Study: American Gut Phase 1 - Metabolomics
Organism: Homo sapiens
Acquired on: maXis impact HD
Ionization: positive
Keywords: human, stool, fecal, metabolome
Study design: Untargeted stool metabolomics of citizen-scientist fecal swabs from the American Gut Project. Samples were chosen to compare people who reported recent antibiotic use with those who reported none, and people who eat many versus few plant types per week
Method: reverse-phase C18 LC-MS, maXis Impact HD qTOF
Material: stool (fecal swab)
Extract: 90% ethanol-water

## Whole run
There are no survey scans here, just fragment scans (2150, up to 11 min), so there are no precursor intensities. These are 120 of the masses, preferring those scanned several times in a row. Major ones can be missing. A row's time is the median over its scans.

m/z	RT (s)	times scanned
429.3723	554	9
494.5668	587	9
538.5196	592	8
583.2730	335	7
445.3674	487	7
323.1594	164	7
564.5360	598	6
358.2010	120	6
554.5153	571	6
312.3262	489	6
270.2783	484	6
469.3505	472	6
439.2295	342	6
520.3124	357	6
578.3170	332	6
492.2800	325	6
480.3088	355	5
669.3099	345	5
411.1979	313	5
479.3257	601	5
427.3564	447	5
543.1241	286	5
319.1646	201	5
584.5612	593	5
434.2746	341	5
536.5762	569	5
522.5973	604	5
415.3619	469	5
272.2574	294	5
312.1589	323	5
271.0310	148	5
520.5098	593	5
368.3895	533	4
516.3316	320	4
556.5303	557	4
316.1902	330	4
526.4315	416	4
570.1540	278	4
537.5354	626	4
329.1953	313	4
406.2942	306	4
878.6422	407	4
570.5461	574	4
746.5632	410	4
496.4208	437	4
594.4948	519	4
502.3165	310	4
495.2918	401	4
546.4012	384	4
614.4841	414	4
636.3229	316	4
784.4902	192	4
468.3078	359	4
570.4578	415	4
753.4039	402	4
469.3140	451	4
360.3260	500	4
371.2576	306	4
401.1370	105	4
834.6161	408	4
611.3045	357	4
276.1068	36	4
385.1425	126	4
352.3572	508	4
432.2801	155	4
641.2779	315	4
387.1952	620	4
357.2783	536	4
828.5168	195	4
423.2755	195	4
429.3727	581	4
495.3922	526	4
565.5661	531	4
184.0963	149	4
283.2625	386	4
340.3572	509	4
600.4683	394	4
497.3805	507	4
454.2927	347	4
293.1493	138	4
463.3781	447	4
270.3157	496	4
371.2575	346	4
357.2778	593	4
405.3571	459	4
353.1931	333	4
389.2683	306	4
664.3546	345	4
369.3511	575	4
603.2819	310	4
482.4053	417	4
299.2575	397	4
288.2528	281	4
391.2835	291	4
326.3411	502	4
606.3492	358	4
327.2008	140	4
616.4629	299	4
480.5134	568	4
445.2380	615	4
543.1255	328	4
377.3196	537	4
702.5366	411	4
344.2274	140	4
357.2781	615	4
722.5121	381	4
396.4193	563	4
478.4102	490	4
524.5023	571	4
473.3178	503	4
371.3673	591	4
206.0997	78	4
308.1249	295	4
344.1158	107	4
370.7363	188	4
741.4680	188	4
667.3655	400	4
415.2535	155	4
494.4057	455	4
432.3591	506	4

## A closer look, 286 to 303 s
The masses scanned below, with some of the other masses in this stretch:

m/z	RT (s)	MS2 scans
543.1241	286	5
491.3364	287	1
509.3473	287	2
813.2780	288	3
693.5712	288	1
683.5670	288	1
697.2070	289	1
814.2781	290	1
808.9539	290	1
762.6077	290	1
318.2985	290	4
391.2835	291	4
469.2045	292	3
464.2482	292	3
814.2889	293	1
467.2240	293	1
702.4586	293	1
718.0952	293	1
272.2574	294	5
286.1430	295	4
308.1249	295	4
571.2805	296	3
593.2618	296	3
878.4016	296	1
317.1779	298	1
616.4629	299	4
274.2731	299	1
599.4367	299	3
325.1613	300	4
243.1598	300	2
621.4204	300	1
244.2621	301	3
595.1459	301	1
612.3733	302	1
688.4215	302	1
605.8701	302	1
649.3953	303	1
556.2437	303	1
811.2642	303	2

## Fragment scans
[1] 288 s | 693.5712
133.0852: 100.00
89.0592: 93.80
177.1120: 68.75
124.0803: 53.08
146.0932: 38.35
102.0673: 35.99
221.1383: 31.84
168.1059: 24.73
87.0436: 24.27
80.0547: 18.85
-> Small ions: 89.0592 C4H9O2+, 87.0436 C4H7O2+.

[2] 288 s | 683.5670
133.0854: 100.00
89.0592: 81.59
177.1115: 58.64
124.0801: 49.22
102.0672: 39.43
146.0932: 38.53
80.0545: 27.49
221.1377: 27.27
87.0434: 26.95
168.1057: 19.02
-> Small ions: 89.0592 C4H9O2+, 87.0434 C4H7O2+.

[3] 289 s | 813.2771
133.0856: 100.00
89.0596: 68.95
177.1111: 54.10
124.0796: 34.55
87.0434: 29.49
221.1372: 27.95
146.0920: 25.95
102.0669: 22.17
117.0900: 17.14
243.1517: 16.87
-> Small ions: 89.0596 C4H9O2+, 87.0434 C4H7O2+.

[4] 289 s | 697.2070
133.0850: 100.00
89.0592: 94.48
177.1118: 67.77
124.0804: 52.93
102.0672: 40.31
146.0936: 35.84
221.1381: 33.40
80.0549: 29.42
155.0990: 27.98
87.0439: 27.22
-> Small ions: 89.0592 C4H9O2+, 87.0439 C4H7O2+.

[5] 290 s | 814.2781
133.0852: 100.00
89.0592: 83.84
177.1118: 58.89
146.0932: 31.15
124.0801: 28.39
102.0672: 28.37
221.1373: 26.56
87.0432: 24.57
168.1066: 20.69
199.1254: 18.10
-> Small ions: 89.0592 C4H9O2+, 87.0432 C4H7O2+.

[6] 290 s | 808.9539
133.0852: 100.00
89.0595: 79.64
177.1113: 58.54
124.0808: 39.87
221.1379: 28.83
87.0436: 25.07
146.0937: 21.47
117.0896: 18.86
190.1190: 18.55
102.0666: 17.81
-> Small ions: 89.0595 C4H9O2+, 87.0436 C4H7O2+.

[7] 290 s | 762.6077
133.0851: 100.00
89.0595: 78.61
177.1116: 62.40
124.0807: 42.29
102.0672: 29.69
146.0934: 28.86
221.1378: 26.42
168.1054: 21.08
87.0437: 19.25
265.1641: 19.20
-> Small ions: 89.0595 C4H9O2+, 87.0437 C4H7O2+.

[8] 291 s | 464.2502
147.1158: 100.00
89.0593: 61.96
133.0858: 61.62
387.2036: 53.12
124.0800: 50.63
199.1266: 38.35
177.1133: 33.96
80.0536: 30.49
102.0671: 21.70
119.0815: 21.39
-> Tentative composition C21H38NO10+. This scan alone may not settle the call.

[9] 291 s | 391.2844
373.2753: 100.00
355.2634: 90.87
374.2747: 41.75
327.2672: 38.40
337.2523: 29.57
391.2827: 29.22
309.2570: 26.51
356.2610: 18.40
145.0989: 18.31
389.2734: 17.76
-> Composition C24H39O4+; not identified further. This scan alone may not settle the call.

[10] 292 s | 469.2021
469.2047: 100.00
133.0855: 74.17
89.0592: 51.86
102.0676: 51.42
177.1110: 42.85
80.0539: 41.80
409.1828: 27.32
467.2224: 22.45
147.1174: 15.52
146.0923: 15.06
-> Tentative composition C21H34NaO10+. This scan alone may not settle the call.
Peak assignments:
  m/z 89.0592 C4H9O2+
  m/z 469.2047 C21H34NaO10+ (precursor)

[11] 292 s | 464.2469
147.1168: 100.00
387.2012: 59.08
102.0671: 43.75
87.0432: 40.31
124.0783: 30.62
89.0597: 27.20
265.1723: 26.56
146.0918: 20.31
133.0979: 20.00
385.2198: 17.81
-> Ion C21H38NO10+, likely [M+NH4]+ of C21H34O10; structure open. This scan alone may not settle the call.
Peak assignments:
  m/z 87.0432 C4H7O2+
  m/z 89.0597 C4H9O2+
  m/z 147.1168 C11H15+
  m/z 385.2198 C20H33O7+
  m/z 387.2012 C19H31O8+

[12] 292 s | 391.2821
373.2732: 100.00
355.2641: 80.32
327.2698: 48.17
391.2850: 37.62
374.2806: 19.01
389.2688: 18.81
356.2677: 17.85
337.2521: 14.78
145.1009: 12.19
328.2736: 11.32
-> [M+H]+ of C24H38O4; best candidate, uncertain: 12-Ketolithocholic acid, CC(CCC(=O)O)C1CCC2C3CCC4CC(O)CCC4(C)C3CC(=O)C12C.

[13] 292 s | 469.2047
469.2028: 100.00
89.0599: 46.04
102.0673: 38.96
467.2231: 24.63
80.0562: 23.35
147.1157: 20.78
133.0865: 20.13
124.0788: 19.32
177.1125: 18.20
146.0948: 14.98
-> Elutes with scan 11, and the two masses fit one molecule, C21H34O10, as [M+NH4]+ there and [M+Na]+ here. That would make the ion C21H34NaO10+.

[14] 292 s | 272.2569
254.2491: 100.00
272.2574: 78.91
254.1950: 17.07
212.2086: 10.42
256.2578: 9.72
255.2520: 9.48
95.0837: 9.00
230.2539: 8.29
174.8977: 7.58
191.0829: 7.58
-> Tentative composition C16H34NO2+. This scan alone may not settle the call.

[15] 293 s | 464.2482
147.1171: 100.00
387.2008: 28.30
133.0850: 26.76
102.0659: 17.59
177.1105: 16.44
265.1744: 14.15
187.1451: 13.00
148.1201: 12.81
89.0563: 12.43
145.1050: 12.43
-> Composition C21H38NO10+; not identified further. This scan alone may not settle the call.

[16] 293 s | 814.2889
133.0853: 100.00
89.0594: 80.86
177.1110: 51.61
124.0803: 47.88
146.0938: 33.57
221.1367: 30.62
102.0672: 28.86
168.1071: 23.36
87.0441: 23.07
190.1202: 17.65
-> Small ions: 89.0594 C4H9O2+, 87.0441 C4H7O2+.

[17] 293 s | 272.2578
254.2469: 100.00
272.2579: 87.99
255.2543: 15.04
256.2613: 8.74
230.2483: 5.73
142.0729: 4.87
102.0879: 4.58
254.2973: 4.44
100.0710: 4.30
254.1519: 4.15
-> Tentative composition C16H34NO2+. This scan alone may not settle the call.
Peak assignments:
  m/z 254.2469 C16H32NO+
  m/z 272.2579 C16H34NO2+ (precursor)
Candidates for C16H33NO2 [M+H]+, with the chance of each:
  3-dehydrohexadecasphinganine, CCCCCCCCCCCCCC(=O)C(N)CO (0.26)
  N-dodecyl-3-hydroxybutanamide, CCCCCCCCCCCCNC(=O)CC(C)O (0.06)
  CCCCCCCCCC(O)CC(=O)NCC(C)C (in silico) (0.03)
  not listed (0.65)

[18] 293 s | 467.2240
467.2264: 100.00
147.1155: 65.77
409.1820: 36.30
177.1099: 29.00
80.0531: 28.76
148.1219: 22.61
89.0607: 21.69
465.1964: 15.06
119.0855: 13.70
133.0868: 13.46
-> Small ions: 147.1155 C11H15+, 119.0855 C9H11+.

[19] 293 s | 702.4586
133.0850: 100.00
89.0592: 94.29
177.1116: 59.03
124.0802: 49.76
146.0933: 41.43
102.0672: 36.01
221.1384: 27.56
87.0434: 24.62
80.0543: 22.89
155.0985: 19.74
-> Small ions: 89.0592 C4H9O2+, 87.0434 C4H7O2+.

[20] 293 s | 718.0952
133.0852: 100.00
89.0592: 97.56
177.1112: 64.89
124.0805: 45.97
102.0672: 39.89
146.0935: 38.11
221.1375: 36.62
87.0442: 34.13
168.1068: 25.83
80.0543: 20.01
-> Small ions: 89.0592 C4H9O2+, 87.0442 C4H7O2+.

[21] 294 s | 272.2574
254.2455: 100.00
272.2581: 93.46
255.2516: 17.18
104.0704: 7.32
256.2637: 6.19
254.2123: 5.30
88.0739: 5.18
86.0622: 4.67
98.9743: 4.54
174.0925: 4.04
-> Tentative composition C16H34NO2+. This scan alone may not settle the call.
Peak assignments:
  m/z 104.0704 C4H10NO2+
  m/z 254.2455 C16H32NO+
  m/z 272.2581 C16H34NO2+ (precursor)
Candidates for C16H33NO2 [M+H]+, with the chance of each:
  3-dehydrohexadecasphinganine, CCCCCCCCCCCCCC(=O)C(N)CO (0.23)
  N-dodecyl-3-hydroxybutanamide, CCCCCCCCCCCCNC(=O)CC(C)O (0.05)
  not listed (0.72)

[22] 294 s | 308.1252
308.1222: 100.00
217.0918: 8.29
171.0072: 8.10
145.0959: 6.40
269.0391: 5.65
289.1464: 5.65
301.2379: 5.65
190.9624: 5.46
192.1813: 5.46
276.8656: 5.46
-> Composition C17H19NNaO3+; not identified further. Another ion of the same compound would help confirm this.

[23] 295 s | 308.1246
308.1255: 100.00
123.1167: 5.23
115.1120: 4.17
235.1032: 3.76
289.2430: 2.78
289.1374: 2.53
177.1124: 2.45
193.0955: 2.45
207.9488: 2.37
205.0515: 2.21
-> Composition C17H19NNaO3+; not identified further. Another ion of the same compound would help confirm this.

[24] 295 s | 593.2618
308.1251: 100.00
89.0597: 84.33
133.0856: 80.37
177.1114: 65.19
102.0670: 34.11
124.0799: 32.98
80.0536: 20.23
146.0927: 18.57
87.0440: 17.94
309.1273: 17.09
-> Tentative composition C34H38N2NaO6+. This scan alone may not settle the call.
Peak assignments:
  m/z 87.0440 C4H7O2+
  m/z 146.0927 C8H13NNa+

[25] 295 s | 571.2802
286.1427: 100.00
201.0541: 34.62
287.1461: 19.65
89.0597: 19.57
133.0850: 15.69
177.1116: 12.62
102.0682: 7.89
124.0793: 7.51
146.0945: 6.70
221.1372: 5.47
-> Composition C34H39N2O6+; not identified further. Class: Benzodioxoles.
Peak assignments:
  m/z 201.0541 C12H9O3+
  m/z 286.1427 C17H20NO3+

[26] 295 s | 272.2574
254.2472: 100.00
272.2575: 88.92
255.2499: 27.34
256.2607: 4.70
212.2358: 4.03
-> Tentative composition C16H34NO2+. This scan alone may not settle the call.
Peak assignments:
  m/z 212.2358 C14H30N+
  m/z 254.2472 C16H32NO+
  m/z 272.2575 C16H34NO2+ (precursor)
Candidates for C16H33NO2 [M+H]+, with the chance of each:
  3-dehydrohexadecasphinganine, CCCCCCCCCCCCCC(=O)C(N)CO (0.26)
  N-dodecyl-3-hydroxybutanamide, CCCCCCCCCCCCNC(=O)CC(C)O (0.06)
  CCCCCCCCCC(O)CC(=O)NCC(C)C (in silico) (0.03)
  not listed (0.65)

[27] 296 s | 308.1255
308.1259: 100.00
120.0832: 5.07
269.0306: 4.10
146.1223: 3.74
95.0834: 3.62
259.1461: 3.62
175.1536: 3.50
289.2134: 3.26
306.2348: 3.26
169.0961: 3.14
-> Composition C17H19NNaO3+; not identified further. Another ion of the same compound would help confirm this.

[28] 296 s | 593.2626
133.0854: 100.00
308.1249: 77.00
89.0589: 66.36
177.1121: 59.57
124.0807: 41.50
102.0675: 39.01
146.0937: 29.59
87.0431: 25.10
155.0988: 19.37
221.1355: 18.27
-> Tentative composition C34H38N2NaO6+. This scan alone may not settle the call.
Peak assignments:
  m/z 87.0431 C4H7O2+
  m/z 146.0937 C8H13NNa+

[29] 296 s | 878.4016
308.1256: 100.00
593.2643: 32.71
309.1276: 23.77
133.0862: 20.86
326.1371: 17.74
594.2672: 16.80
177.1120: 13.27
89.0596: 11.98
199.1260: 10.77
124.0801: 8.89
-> Small ions: 89.0596 C4H9O2+.

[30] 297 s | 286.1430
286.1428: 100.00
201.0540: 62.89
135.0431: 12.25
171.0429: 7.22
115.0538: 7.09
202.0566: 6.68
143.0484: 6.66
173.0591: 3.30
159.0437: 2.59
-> Neutral formula C17H19NO3 ([M+H]+); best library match Piperine, SMILES O=C(C=CC=Cc1ccc2c(c1)OCO2)N1CCCCC1. Compound class: Alkaloids and derivatives.
Peak assignments:
  m/z 115.0538 C9H7+
  m/z 135.0431 C8H7O2+
  m/z 143.0484 C10H7O+
  m/z 159.0437 C10H7O2+
  m/z 171.0429 C11H7O2+
  m/z 173.0591 C11H9O2+ from *C=CC=Cc1ccc2c(c1)OCO2
  m/z 201.0540 C12H9O3+ from *C(=O)C=CC=Cc1ccc2c(c1)OCO2
  m/z 286.1428 C17H20NO3+ (precursor)

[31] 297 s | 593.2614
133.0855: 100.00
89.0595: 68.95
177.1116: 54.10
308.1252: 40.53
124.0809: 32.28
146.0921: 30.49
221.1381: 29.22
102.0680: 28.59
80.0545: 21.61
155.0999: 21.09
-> Elutes with scan 30, and together they fit one molecule, C17H19NO3, as [M+H]+ there and [2M+Na]+ here. That would make the ion C34H38N2NaO6+.

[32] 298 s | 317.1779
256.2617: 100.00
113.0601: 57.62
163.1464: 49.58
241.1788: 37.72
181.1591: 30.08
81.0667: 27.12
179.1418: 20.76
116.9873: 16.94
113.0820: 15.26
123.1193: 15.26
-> Small ions: 113.0601 C6H9O2+.

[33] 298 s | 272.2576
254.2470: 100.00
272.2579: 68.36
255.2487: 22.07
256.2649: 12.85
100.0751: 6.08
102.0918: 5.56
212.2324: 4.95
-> Composition C16H34NO2+; not identified further. This scan alone may not settle the call.
Peak assignments:
  m/z 100.0751 C5H10NO+
  m/z 102.0918 C5H12NO+
  m/z 254.2470 C16H32NO+
  m/z 272.2579 C16H34NO2+ (precursor)

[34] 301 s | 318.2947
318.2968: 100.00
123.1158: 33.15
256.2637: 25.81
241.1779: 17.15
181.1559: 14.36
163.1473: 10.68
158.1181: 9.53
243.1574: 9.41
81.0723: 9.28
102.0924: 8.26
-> Not annotated.

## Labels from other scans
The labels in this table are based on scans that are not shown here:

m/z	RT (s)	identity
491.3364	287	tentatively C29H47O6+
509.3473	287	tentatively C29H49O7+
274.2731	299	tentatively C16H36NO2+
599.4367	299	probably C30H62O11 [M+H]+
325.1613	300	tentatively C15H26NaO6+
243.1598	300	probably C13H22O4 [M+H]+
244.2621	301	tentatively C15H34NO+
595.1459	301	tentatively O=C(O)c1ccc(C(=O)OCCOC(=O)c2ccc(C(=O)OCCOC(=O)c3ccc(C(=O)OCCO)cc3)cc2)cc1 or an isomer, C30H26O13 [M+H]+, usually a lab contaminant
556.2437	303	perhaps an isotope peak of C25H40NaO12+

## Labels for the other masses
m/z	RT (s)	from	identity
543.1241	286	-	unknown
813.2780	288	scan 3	unknown
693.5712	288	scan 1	unknown
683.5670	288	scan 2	unknown
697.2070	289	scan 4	unknown
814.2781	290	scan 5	unknown
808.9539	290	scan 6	unknown
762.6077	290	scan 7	unknown
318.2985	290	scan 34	unknown
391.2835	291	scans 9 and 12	tentatively 12-Ketolithocholic acid, C24H38O4 [M+H]+
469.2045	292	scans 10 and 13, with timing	probably [M+Na]+ of the molecule that gives 464.2482 (C21H34O10)
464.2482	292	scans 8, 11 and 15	probably C21H34O10 [M+NH4]+
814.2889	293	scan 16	unknown
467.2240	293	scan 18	unknown
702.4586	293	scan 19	unknown
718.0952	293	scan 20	unknown
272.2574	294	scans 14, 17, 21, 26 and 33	tentatively C16H34NO2+
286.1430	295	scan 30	putatively Piperine, C17H19NO3 [M+H]+
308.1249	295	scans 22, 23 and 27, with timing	probably [M+Na]+ of the molecule that gives 286.1430 (putatively Piperine)
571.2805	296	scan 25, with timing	probably [2M+H]+ of the molecule that gives 286.1430 (putatively Piperine)
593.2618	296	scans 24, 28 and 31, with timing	probably [2M+Na]+ of the molecule that gives 286.1430 (putatively Piperine)
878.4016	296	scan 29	unknown
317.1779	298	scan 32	unknown
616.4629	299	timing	probably [M+NH4]+ of the molecule that gives 599.4367 (C30H62O11)
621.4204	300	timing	probably [M+Na]+ of the molecule that gives 599.4367 (C30H62O11)
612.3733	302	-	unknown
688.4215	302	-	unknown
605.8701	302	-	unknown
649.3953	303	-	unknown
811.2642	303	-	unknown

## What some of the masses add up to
- At 292 s, 2 masses probably come from one molecule, C21H34O10: 464.2482 [M+NH4]+ and 469.2045 [M+Na]+.
- At 295 s, 4 masses probably come from one molecule, putatively Piperine (C17H19NO3): 286.1430 [M+H]+, 308.1249 [M+Na]+, 571.2805 [2M+H]+ and 593.2618 [2M+Na]+.
- At 299 s, 3 masses probably come from one molecule, C30H62O11: 599.4367 [M+H]+, 621.4204 [M+Na]+ and 616.4629 [M+NH4]+.